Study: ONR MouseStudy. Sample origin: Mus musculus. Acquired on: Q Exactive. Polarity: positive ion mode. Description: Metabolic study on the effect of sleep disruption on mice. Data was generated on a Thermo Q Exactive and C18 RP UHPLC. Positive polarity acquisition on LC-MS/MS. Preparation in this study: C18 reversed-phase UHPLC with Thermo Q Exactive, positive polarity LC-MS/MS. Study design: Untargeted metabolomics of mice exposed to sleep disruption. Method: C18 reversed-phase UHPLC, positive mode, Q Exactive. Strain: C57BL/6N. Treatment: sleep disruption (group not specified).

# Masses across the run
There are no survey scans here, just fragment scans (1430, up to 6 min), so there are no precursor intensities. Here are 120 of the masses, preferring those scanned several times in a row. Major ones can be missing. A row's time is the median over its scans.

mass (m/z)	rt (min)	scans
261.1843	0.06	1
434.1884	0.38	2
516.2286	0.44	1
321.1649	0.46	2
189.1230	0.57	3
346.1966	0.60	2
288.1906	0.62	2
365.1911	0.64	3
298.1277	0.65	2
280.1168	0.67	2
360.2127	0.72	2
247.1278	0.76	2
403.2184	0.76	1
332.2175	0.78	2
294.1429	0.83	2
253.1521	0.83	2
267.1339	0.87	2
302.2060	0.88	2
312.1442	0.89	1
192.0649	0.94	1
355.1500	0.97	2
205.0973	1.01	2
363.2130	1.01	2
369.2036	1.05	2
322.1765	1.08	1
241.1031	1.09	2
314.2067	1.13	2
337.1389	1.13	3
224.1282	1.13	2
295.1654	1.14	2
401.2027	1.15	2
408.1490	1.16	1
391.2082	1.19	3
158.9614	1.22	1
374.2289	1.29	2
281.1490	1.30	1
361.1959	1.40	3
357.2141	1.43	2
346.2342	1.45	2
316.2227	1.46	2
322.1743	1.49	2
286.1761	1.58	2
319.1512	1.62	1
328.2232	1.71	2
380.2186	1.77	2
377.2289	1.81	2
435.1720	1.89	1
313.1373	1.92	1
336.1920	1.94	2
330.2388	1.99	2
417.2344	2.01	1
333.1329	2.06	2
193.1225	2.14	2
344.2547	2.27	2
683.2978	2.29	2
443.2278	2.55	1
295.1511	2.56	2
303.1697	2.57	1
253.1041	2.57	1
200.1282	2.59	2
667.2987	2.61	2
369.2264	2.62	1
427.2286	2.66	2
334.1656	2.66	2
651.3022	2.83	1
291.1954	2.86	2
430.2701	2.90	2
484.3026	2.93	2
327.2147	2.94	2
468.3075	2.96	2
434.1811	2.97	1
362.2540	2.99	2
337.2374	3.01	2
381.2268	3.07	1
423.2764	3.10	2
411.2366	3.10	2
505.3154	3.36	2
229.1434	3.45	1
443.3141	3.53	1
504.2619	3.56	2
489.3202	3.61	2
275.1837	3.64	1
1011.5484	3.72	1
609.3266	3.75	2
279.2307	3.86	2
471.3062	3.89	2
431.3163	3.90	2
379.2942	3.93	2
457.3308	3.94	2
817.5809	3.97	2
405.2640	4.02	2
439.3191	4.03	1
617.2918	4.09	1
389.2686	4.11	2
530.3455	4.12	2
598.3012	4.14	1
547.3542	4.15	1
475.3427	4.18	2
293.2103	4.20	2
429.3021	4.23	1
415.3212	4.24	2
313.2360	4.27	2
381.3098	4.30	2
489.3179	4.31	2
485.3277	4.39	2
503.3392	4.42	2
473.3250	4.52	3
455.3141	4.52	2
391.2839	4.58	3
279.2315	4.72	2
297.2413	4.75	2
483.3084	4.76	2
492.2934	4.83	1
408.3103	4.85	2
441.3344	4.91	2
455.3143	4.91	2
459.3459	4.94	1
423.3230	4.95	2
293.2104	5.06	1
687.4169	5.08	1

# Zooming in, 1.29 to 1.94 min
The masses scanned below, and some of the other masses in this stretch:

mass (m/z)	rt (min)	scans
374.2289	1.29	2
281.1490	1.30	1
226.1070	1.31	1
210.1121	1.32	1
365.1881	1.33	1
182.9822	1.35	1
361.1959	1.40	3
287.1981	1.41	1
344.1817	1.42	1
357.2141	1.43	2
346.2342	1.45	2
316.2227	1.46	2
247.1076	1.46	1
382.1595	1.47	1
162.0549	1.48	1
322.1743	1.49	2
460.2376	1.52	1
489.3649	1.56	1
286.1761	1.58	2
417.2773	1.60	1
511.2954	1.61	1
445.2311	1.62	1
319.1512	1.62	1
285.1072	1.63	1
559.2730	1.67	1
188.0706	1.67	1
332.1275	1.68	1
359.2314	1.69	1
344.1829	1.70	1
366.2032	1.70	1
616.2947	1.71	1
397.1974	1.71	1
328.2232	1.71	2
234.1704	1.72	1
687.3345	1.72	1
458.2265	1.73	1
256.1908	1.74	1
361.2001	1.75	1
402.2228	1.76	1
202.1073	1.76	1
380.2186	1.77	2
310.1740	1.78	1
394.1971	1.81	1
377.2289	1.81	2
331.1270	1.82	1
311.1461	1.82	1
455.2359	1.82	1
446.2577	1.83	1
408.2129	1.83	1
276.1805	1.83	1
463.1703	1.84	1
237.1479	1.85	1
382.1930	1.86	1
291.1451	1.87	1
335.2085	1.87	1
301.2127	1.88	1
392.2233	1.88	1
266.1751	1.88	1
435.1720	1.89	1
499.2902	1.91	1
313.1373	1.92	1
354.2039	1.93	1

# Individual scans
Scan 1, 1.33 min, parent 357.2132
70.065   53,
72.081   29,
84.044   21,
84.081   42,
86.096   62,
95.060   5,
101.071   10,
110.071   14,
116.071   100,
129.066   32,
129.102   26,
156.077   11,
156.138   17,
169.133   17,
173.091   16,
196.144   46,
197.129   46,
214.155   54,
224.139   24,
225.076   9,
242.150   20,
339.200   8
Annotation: Likely formula C16H28N4O5 ([M+H]+, ion C16H29N4O5+). (p = 0.98). Class: Carboxylic acids and derivatives.
Fragment ions:
  70.065: C4H8N+
  72.081: C4H10N+
  84.044: C4H6NO+
  84.081: C5H10N+
  86.096: C5H12N+
  95.060: C5H7N2+
  101.071: C4H9N2O+
  110.071: C5H8N3+
  116.071: C5H10NO2+
  129.066: C5H9N2O2+
  129.102: C6H13N2O+
  156.077: C6H10N3O2+
  156.138: C9H18NO+
  169.133: C9H17N2O+ (C7H12N2O4 lost)
  173.091: C7H13N2O3+ (C9H16N2O2 lost)
  196.144: C10H18N3O+ (C6H11NO4 lost)
  197.129: C10H17N2O2+ (C6H12N2O3 lost)
  214.155: C10H20N3O2+ (C6H9NO3 lost)
  224.139: C11H18N3O2+ (C5H11NO3 lost)
  225.076: C11H13O5+ (C5H16N4 lost)
  242.150: C11H20N3O3+ (C5H9NO2 lost)
  339.200: C16H27N4O4+ (H2O lost)
Ranked candidates for C16H28N4O5 [M+H]+:
  14% Gln-Ile-Pro, CCC(C)C(NC(=O)C(N)CCC(N)=O)C(=O)N1CCCC1C(=O)O
  8% Gln-Leu-Pro, CC(C)CC(NC(=O)C(N)CCC(N)=O)C(=O)N1CCCC1C(=O)O
  78% none of these

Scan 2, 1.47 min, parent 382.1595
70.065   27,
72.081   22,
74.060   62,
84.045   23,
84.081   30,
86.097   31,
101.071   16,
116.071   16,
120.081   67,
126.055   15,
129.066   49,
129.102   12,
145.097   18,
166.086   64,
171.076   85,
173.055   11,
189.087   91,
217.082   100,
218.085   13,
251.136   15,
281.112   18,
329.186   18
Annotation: Likely formula C17H23N3O7 ([M+H]+, ion C17H24N3O7+). (p = 0.93).
Fragment ions:
  70.065: C4H8N+
  72.081: C4H10N+
  74.060: C3H8NO+
  84.045: C4H6NO+
  84.081: C5H10N+
  86.097: C5H12N+
  101.071: C4H9N2O+
  116.071: C5H10NO2+
  120.081: C8H10N+
  126.055: C6H8NO2+
  129.066: C5H9N2O2+
  129.102: C6H13N2O+
  145.097: C6H13N2O2+
  166.086: C9H12NO2+
  171.076: C7H11N2O3+
  173.055: C6H9N2O4+
  189.087: C7H13N2O4+ (C10H11NO3 lost)
  217.082: C8H13N2O5+ (C9H11NO2 lost)
  281.112: C13H17N2O5+ (C4H7NO2 lost)
Ranked candidates for C17H23N3O7 [M+H]+:
  9% Asp-Thr-Phe, CC(O)C(NC(=O)C(N)CC(=O)O)C(=O)NC(Cc1ccccc1)C(=O)O
  7% Ser-Glu-Phe, NC(CO)C(=O)NC(CCC(=O)O)C(=O)NC(Cc1ccccc1)C(=O)O
  4% Glu-Ser-Phe, NC(CCC(=O)O)C(=O)NC(CO)C(=O)NC(Cc1ccccc1)C(=O)O
  80% none of these

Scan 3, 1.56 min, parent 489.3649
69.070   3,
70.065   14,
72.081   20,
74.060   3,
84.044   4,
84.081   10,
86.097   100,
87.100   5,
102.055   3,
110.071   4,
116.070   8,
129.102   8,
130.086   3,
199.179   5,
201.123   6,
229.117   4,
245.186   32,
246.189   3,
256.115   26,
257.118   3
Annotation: Ion formula C24H49N4O6+; adduct and structure open. (p = 0.98). Class: Carboxylic acids and derivatives.
Fragment ions:
  70.065: C4H8N+
  72.081: C4H10N+
  84.044: C4H6NO+
  84.081: C5H10N+
  86.097: C5H12N+
  110.071: C5H8N3+
  116.070: C5H10NO2+
  129.102: C6H13N2O+
  199.179: C11H23N2O+
  201.123: C9H17N2O3+
  245.186: C12H25N2O3+
  256.115: C10H16N4O4+•
Ranked candidates for C12H24N2O3 [2M+H]+:
  27% H-Leu-Ile-OH, CCC(C)C(NC(=O)C(N)CC(C)C)C(=O)O
  13% Leucylleucine, CC(C)CC(N)C(=O)NC(CC(C)C)C(=O)O
  11% Isoleucylisoleucine, CCC(C)C(N)C(=O)NC(C(=O)O)C(C)CC
  9% H-Ile-Leu-OH, CCC(C)C(N)C(=O)NC(CC(C)C)C(=O)O
  40% none of these

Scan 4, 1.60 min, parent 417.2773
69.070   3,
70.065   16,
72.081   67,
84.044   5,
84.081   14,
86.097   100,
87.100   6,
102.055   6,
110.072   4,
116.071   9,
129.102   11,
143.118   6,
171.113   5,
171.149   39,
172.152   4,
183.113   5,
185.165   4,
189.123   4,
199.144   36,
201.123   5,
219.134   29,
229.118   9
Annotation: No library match. Tentative formulas, best first: C21H41N2O4S+ 0.26. Low-mass fragments fit 116.071 C5H10NO2+, 102.055 C4H8NO2+, 86.097 C5H12N+, 84.081 C5H10N+, 84.044 C4H6NO+, 72.081 C4H10N+, 70.065 C4H8N+. Commonly read as 86.097 (leucine or isoleucine immonium), 70.065 (proline immonium), though other structures fit.

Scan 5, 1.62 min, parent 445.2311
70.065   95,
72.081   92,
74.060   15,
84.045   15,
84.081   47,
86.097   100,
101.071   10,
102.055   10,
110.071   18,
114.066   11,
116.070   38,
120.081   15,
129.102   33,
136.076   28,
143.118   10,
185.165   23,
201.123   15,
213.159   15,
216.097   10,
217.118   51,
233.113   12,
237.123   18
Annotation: Likely formula C19H32N4O8 ([M+H]+, ion C19H33N4O8+). (p = 0.90). Class: Polypeptides. This scan alone may not settle the call.
Fragment ions:
  70.065: C4H8N+
  72.081: C4H10N+
  74.060: C3H8NO+
  84.045: C4H6NO+
  84.081: C5H10N+
  86.097: C5H12N+
  101.071: C4H9N2O+
  102.055: C4H8NO2+
  110.071: C5H8N3+
  114.066: C4H8N3O+
  116.070: C5H10NO2+
  120.081: C8H10N+
  129.102: C6H13N2O+
  136.076: C8H10NO+
  143.118: C7H15N2O+
  185.165: C10H21N2O+
  201.123: C9H17N2O3+
  213.159: C11H21N2O2+
  216.097: C8H14N3O4+
  217.118: C9H17N2O4+
  233.113: C9H17N2O5+
  237.123: C12H17N2O3+

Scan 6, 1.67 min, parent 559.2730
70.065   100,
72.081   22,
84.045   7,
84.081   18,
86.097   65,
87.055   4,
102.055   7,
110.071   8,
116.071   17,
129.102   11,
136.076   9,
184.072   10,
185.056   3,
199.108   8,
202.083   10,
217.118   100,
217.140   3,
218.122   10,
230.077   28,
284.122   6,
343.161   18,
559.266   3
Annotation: Likely formula C23H38N6O10 ([M+H]+, ion C23H39N6O10+). (p = 0.99). Class: Polypeptides.
Fragment ions:
  70.065: C4H8N+
  72.081: C4H10N+
  84.045: C4H6NO+
  84.081: C5H10N+
  86.097: C5H12N+
  102.055: C4H8NO2+
  110.071: C5H8N3+
  116.071: C5H10NO2+
  129.102: C6H13N2O+
  136.076: C8H10NO+
  184.072: C7H10N3O3+
  199.108: C9H15N2O3+
  202.083: C7H12N3O4+
  230.077: C8H12N3O5+
  559.266: C23H39N6O10+ precursor

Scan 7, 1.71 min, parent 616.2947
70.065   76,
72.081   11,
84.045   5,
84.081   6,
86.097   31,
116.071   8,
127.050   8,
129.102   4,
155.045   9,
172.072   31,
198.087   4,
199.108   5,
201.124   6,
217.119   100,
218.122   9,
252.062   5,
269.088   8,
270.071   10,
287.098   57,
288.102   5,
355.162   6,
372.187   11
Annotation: Likely formula C25H41N7O11 ([M+H]+, ion C25H42N7O11+). (p = 0.95). Class: Peptidomimetics.
Fragment ions:
  70.065: C4H8N+
  72.081: C4H10N+
  84.045: C4H6NO+
  84.081: C5H10N+
  86.097: C5H12N+
  116.071: C5H10NO2+
  127.050: C5H7N2O2+
  129.102: C6H13N2O+
  155.045: C6H7N2O3+
  172.072: C6H10N3O3+
  199.108: C9H15N2O3+
  201.124: C9H17N2O3+
  270.071: C10H12N3O6+

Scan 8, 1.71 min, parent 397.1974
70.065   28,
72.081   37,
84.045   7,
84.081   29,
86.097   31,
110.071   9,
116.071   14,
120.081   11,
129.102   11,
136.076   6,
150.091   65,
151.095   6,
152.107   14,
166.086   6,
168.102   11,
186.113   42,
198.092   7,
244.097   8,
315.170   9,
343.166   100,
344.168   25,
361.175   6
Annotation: Likely formula C19H28N2O7 ([M+H]+, ion C19H29N2O7+). (p = 0.92).
Fragment ions:
  70.065: C4H8N+
  72.081: C4H10N+
  84.045: C4H6NO+
  84.081: C5H10N+
  86.097: C5H12N+
  116.071: C5H10NO2+
  120.081: C8H10N+
  129.102: C6H13N2O+
  136.076: C8H10NO+
  150.091: C9H12NO+
  152.107: C9H14NO+
  166.086: C9H12NO2+
  168.102: C9H14NO2+
  186.113: C9H16NO3+
  198.092: C13H12NO+
  315.170: C18H23N2O3+
  343.166: C19H23N2O4+ (3 H2O lost)
  361.175: C19H25N2O5+ (2 H2O lost)

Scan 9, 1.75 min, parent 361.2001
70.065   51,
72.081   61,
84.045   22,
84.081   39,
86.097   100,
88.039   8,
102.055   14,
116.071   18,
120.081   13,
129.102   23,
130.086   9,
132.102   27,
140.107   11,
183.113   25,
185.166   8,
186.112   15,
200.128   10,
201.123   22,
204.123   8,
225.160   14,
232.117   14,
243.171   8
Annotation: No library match. No confident formula. Low-mass fragments fit 120.081 C8H10N+, 116.071 C5H10NO2+, 102.055 C4H8NO2+, 88.039 C3H6NO2+, 86.097 C5H12N+, 84.081 C5H10N+, 84.045 C4H6NO+, 72.081 C4H10N+, 70.065 C4H8N+. Commonly read as 86.097 (leucine or isoleucine immonium), 84.081 (lysine or pipecolate immonium), 84.045 (glutamate or glutamine fragment), though other structures fit.

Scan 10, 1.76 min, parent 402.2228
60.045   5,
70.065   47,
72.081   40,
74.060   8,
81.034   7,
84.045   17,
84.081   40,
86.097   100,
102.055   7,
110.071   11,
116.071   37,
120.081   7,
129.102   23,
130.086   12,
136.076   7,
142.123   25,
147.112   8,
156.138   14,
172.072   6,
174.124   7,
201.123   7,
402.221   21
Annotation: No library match. Tentative formulas, best first: C18H32N3O7+ 0.24. Low-mass fragments fit 147.112 C6H15N2O2+, 120.081 C8H10N+, 116.071 C5H10NO2+, 102.055 C4H8NO2+, 86.097 C5H12N+, 84.081 C5H10N+, 84.045 C4H6NO+, 74.060 C3H8NO+, 72.081 C4H10N+, 70.065 C4H8N+, 60.045 C2H6NO+. Commonly read as 86.097 (leucine or isoleucine immonium), 84.081 (lysine or pipecolate immonium), 84.045 (glutamate or glutamine fragment), though other structures fit.

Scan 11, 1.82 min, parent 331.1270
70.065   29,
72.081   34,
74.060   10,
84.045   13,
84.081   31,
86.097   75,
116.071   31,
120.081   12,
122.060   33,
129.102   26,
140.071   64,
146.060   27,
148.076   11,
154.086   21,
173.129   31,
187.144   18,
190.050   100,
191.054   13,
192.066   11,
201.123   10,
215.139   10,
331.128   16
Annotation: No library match. Tentative formulas, best first: C17H19N2O5+ 0.23. Low-mass fragments fit 120.081 C8H10N+, 116.071 C5H10NO2+, 86.097 C5H12N+, 84.081 C5H10N+, 84.045 C4H6NO+, 74.060 C3H8NO+, 72.081 C4H10N+, 70.065 C4H8N+. Commonly read as 86.097 (leucine or isoleucine immonium), 84.081 (lysine or pipecolate immonium), 70.065 (proline immonium), though other structures fit.

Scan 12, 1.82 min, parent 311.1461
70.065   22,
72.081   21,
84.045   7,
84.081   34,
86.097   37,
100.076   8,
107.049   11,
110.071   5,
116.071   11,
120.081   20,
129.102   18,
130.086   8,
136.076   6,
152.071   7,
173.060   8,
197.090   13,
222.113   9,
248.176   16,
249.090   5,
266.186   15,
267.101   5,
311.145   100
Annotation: Tentative composition C12H19N6O4+. The call may need more than this one scan. (p = 0.65).
Fragment ions:
  70.065: C4H8N+
  72.081: C4H10N+
  84.045: C4H6NO+
  84.081: C5H10N+
  86.097: C5H12N+
  100.076: C5H10NO+
  107.049: C7H7O+
  110.071: C5H8N3+
  116.071: C5H10NO2+ (C7H9N5O2 lost)
  120.081: C8H10N+ (C4H9N5O4 lost)
  129.102: C6H13N2O+ (C6H6N4O3 lost)
  130.086: C6H12NO2+ (C6H7N5O2 lost)
  136.076: C8H10NO+ (C4H9N5O3 lost)
  152.071: C8H10NO2+ (C4H9N5O2 lost)
  197.090: C7H11N5O2+•
  311.145: C12H19N6O4+ precursor

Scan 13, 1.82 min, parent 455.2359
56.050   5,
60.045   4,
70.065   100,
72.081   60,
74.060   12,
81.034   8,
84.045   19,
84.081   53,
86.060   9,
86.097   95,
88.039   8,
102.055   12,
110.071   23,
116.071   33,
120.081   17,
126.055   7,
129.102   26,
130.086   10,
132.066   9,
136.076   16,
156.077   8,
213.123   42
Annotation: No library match. Tentative formulas, best first: C26H35N2O3S+ 0.37. Low-mass fragments fit 132.066 C5H10NO3+, 120.081 C8H10N+, 116.071 C5H10NO2+, 102.055 C4H8NO2+, 88.039 C3H6NO2+, 86.097 C5H12N+, 86.060 C4H8NO+, 84.081 C5H10N+, 84.045 C4H6NO+, 74.060 C3H8NO+, 72.081 C4H10N+, 70.065 C4H8N+. Commonly read as 120.081 (phenylalanine immonium), 86.097 (leucine or isoleucine immonium), 84.081 (lysine or pipecolate immonium), though other structures fit.

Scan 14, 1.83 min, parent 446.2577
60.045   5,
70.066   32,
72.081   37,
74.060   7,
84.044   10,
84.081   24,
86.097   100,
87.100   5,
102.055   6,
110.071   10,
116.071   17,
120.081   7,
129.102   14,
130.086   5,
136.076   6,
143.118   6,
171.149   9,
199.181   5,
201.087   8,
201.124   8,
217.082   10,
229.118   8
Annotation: Tentative composition C19H36N5O7+. (p = 0.84).
Fragment ions:
  60.045: C2H6NO+
  70.066: C4H8N+
  72.081: C4H10N+
  74.060: C3H8NO+
  84.044: C4H6NO+
  84.081: C5H10N+
  86.097: C5H12N+
  102.055: C4H8NO2+
  110.071: C5H8N3+
  116.071: C5H10NO2+
  120.081: C8H10N+
  129.102: C6H13N2O+
  130.086: C6H12NO2+
  136.076: C8H10NO+
  143.118: C7H15N2O+
  171.149: C9H19N2O+
  199.181: C11H23N2O+
  201.087: C8H13N2O4+
  201.124: C9H17N2O3+
  217.082: C8H13N2O5+
  229.118: C10H17N2O4+

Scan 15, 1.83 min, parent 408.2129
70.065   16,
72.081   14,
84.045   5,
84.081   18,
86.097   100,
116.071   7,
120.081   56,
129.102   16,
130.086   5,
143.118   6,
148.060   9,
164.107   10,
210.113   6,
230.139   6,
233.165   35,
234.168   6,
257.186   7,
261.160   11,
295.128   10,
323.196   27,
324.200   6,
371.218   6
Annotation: Likely formula C20H29N3O6 ([M+H]+, ion C20H30N3O6+). (p = 0.98). Class: Polypeptides.
Fragment ions:
  70.065: C4H8N+
  72.081: C4H10N+
  84.045: C4H6NO+
  84.081: C5H10N+
  86.097: C5H12N+
  116.071: C5H10NO2+
  120.081: C8H10N+
  129.102: C6H13N2O+
  130.086: C6H12NO2+
  143.118: C7H15N2O+
  148.060: C5H10NO4+
  164.107: C10H14NO+
  210.113: C11H16NO3+ (C9H14N2O3 lost)
  230.139: C11H20NO4+ (C9H10N2O2 lost)
  233.165: C14H21N2O+ (C6H9NO5 lost)
  257.186: C13H25N2O3+ (C7H5NO3 lost)
  261.160: C15H21N2O2+ (C5H9NO4 lost)
  295.128: C14H19N2O5+ (C6H11NO lost)
  323.196: C17H27N2O4+ (C3H3NO2 lost)
Ranked candidates for C20H29N3O6 [M+H]+:
  17% Ile-Phe-Glu, CCC(C)C(N)C(=O)NC(Cc1ccccc1)C(=O)NC(CCC(=O)O)C(=O)O
  12% Leu-Phe-Glu, CC(C)CC(N)C(=O)NC(Cc1ccccc1)C(=O)NC(CCC(=O)O)C(=O)O
  71% none of these

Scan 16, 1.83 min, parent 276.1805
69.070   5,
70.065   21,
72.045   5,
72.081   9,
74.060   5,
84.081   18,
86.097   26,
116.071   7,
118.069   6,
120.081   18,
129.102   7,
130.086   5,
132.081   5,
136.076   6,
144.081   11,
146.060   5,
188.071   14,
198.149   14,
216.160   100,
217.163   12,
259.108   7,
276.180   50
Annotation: Likely formula C13H25NO5 ([M+H]+, ion C13H26NO5+). (p = 0.84).
Fragment ions:
  69.070: C5H9+
  70.065: C4H8N+
  72.045: C3H6NO+
  72.081: C4H10N+
  74.060: C3H8NO+
  84.081: C5H10N+ (C8H16O5 lost)
  86.097: C5H12N+ (C8H14O5 lost)
  116.071: C5H10NO2+ (C8H16O3 lost)
  120.081: C8H10N+
  130.086: C6H12NO2+ (C7H14O3 lost)
  132.081: C9H10N+
  136.076: C8H10NO+
  144.081: C10H10N+
  146.060: C9H8NO+
  198.149: C11H20NO2+ (C2H6O3 lost)
  216.160: C11H22NO3+ (C2H4O2 lost)
  276.180: C13H26NO5+ precursor

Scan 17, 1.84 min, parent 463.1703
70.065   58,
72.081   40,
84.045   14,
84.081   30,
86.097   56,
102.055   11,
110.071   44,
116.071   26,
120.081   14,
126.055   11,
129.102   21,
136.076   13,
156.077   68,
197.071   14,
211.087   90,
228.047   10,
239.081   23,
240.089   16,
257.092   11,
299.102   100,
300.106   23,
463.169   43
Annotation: Reads as metal adduct ion. (p = 0.65)

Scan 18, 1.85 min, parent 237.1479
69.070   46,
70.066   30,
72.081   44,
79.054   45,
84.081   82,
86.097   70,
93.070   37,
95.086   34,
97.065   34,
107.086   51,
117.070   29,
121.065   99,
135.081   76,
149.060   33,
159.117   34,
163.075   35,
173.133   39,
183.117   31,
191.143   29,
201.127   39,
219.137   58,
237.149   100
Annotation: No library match. No confident formula. Losses from the precursor: H2O to 219.137, 2 H2O to 201.127, 3 H2O to 183.117, CH2O2 + H2O to 173.133. Low-mass fragments fit 173.133 C13H17+, 159.117 C12H15+, 117.070 C9H9+, 107.086 C8H11+, 95.086 C7H11+, 93.070 C7H9+, 86.097 C5H12N+, 84.081 C5H10N+, 79.054 C6H7+, 72.081 C4H10N+, 70.066 C4H8N+, 69.070 C5H9+. Commonly read as 86.097 (leucine or isoleucine immonium), 84.081 (lysine or pipecolate immonium), 70.066 (proline immonium), though other structures fit.

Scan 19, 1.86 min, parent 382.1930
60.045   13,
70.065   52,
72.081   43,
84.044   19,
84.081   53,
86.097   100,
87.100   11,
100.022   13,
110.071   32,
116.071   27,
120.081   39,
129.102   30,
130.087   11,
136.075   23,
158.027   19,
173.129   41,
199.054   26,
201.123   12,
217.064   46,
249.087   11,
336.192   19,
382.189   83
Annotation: Likely formula C16H29N3O6 ([M+Na]+, ion C16H29N3NaO6+). Another ion of the same compound would help confirm this. (p = 0.74).
Fragment ions:
  60.045: C2H6NO+
  70.065: C4H8N+
  72.081: C4H10N+
  84.044: C4H6NO+
  84.081: C5H10N+
  86.097: C5H12N+
  110.071: C5H8N3+
  116.071: C5H10NO2+
  120.081: C8H10N+
  129.102: C6H13N2O+
  130.087: C6H12NO2+
  136.075: C8H10NO+
  173.129: C8H17N2O2+
  201.123: C9H17N2O3+ (C7H12NNaO3 lost)

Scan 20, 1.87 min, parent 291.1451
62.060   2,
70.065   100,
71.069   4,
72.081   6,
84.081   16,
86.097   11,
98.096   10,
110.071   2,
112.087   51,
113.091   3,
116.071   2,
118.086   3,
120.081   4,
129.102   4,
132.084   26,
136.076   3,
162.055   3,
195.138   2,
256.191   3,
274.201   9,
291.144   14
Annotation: Tentative composition C14H19N4O3+. The call may need more than this one scan. (p = 0.68).
Fragment ions:
  70.065: C4H8N+
  72.081: C4H10N+
  84.081: C5H10N+
  86.097: C5H12N+
  98.096: C6H12N+ (C8H7N3O3 lost)
  112.087: C5H10N3+ (C9H9NO3 lost)
  129.102: C6H13N2O+ (C8H6N2O2 lost)
  291.144: C14H19N4O3+ precursor
Ranked candidates for C14H18N4O3 [M+H]+:
  13% N=C(N)NCC(O)CC(=O)NC(=O)C=Cc1ccccc1 (in silico)
  87% none of these

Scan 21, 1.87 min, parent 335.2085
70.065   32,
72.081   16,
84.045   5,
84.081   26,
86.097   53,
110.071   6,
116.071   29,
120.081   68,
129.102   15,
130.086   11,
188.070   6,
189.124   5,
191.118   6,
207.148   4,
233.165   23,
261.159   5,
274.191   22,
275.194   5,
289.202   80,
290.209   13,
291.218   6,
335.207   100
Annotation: Tentative composition C17H27N4O3+. This scan alone may not settle the call. (p = 0.76).
Fragment ions:
  70.065: C4H8N+
  72.081: C4H10N+
  84.045: C4H6NO+
  84.081: C5H10N+
  86.097: C5H12N+
  110.071: C5H8N3+
  116.071: C5H10NO2+
  120.081: C8H10N+
  129.102: C6H13N2O+
  130.086: C6H12NO2+
  188.070: C11H10NO2+ (C6H17N3O lost)
  189.124: C8H17N2O3+ (C9H10N2 lost)
  191.118: C11H15N2O+ (C6H12N2O2 lost)
  207.148: C12H19N2O+ (C5H8N2O2 lost)
  233.165: C14H21N2O+ (C3H6N2O2 lost)
  261.159: C15H21N2O2+ (C2H6N2O lost)
  274.191: C16H24N3O+ (CH3NO2 lost)
  289.202: C16H25N4O+ (CH2O2 lost)
  290.209: C16H26N4O+•
  291.218: C16H27N4O+ (CO2 lost)
  335.207: C17H27N4O3+ precursor

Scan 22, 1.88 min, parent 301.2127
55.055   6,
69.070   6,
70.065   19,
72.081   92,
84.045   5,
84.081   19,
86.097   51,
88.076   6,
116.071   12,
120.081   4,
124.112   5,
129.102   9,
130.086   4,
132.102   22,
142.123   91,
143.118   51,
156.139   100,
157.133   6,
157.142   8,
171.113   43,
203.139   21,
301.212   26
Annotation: Likely formula C15H28N2O4 ([M+H]+, ion C15H29N2O4+). (p = 0.99).
Fragment ions:
  55.055: C4H7+
  69.070: C5H9+
  70.065: C4H8N+
  72.081: C4H10N+
  84.045: C4H6NO+
  84.081: C5H10N+
  86.097: C5H12N+
  88.076: C4H10NO+
  116.071: C5H10NO2+ (C10H19NO2 lost)
  124.112: C8H14N+ (C7H15NO4 lost)
  129.102: C6H13N2O+ (C9H16O3 lost)
  132.102: C6H14NO2+ (C9H15NO2 lost)
  142.123: C8H16NO+ (C7H13NO3 lost)
  143.118: C7H15N2O+ (C8H14O3 lost)
  156.139: C9H18NO+ (C6H11NO3 lost)
  157.133: C8H17N2O+ (C7H12O3 lost)
  171.113: C8H15N2O2+ (C7H14O2 lost)
  203.139: C9H19N2O3+ (C6H10O lost)
  301.212: C15H29N2O4+ precursor
Ranked candidates for C15H28N2O4 [M+H]+:
  11% CCCC(=O)NC(C(=O)NC(C(=O)O)C(C)C)C(C)CC
  10% CCCC(=O)NC(C(=O)NC(C(=O)O)C(C)CC)C(C)C
  79% none of these

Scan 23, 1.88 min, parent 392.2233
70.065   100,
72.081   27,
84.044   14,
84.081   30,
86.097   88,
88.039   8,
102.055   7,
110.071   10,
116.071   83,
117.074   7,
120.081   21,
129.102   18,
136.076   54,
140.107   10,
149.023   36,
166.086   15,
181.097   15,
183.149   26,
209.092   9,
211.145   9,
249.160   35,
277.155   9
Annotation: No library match. No confident formula. Low-mass fragments fit 120.081 C8H10N+, 116.071 C5H10NO2+, 102.055 C4H8NO2+, 88.039 C3H6NO2+, 86.097 C5H12N+, 84.081 C5H10N+, 84.044 C4H6NO+, 72.081 C4H10N+, 70.065 C4H8N+. Commonly read as 120.081 (phenylalanine immonium), 86.097 (leucine or isoleucine immonium), 84.081 (lysine or pipecolate immonium), though other structures fit.

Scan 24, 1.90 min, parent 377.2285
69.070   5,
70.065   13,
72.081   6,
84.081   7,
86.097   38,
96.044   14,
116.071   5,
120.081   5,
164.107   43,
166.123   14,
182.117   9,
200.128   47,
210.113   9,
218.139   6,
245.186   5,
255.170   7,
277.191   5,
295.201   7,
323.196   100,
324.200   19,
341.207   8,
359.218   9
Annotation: Likely formula C17H32N2O7 ([M+H]+, ion C17H33N2O7+). (p = 0.90). Class: Carboxylic acids and derivatives.
Fragment ions:
  69.070: C5H9+
  70.065: C4H8N+
  72.081: C4H10N+
  84.081: C5H10N+
  86.097: C5H12N+
  96.044: C5H6NO+
  116.071: C5H10NO2+
  120.081: C8H10N+
  164.107: C10H14NO+
  166.123: C10H16NO+
  182.117: C10H16NO2+ (C7H17NO5 lost)
  200.128: C10H18NO3+ (C7H15NO4 lost)
  218.139: C10H20NO4+ (C7H13NO3 lost)
  245.186: C12H25N2O3+ (C5H8O4 lost)
  255.170: C13H23N2O3+ (C4H10O4 lost)
  277.191: C16H25N2O2+
  295.201: C16H27N2O3+
  323.196: C17H27N2O4+ (3 H2O lost)
  341.207: C17H29N2O5+ (2 H2O lost)
  359.218: C17H31N2O6+ (H2O lost)

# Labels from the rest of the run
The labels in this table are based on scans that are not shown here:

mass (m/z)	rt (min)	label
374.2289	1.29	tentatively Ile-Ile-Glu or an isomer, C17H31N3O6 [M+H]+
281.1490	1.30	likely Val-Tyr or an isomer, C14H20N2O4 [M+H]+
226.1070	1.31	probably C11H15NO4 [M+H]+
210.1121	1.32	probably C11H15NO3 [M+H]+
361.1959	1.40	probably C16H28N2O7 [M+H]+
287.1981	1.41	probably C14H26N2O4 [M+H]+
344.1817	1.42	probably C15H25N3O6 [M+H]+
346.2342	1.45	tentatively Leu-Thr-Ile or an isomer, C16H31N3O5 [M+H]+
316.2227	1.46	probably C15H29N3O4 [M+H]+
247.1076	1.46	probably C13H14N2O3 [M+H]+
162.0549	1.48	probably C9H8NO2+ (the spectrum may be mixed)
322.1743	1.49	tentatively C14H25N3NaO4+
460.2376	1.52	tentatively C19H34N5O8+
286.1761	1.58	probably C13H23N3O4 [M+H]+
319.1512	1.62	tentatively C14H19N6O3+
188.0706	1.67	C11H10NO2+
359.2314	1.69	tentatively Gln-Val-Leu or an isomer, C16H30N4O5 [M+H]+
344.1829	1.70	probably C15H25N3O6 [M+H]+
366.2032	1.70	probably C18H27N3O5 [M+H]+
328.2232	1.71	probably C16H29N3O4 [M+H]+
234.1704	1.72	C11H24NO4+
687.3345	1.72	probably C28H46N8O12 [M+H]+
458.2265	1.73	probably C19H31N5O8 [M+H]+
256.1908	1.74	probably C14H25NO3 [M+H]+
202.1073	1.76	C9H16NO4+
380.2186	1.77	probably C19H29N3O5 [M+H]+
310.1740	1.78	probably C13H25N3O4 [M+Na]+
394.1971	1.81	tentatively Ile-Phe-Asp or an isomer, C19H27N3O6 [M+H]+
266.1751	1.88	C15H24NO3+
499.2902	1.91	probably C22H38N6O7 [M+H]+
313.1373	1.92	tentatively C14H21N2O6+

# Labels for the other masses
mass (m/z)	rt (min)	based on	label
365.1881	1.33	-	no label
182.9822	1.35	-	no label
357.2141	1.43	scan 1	probably C16H28N4O5 [M+H]+
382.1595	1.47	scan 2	probably C17H23N3O7 [M+H]+
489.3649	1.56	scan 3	C24H49N4O6+
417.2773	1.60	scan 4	no label
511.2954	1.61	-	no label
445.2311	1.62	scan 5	probably C19H32N4O8 [M+H]+
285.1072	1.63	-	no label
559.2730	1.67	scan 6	probably C23H38N6O10 [M+H]+
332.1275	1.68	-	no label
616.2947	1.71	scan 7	probably C25H41N7O11 [M+H]+
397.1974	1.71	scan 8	probably C19H28N2O7 [M+H]+
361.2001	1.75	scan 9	no label
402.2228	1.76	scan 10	no label
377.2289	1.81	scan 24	probably C17H32N2O7 [M+H]+
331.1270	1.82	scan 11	no label
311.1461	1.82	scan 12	tentatively C12H19N6O4+
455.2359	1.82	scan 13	no label
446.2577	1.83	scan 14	tentatively C19H36N5O7+
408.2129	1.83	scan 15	probably C20H29N3O6 [M+H]+
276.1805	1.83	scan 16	probably C13H25NO5 [M+H]+
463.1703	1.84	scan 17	probably a metal adduct ion
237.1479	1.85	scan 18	no label
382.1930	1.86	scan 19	probably C16H29N3O6 [M+Na]+
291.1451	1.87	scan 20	tentatively C14H19N4O3+
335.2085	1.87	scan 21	tentatively C17H27N4O3+
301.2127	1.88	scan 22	probably C15H28N2O4 [M+H]+
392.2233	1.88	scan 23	no label
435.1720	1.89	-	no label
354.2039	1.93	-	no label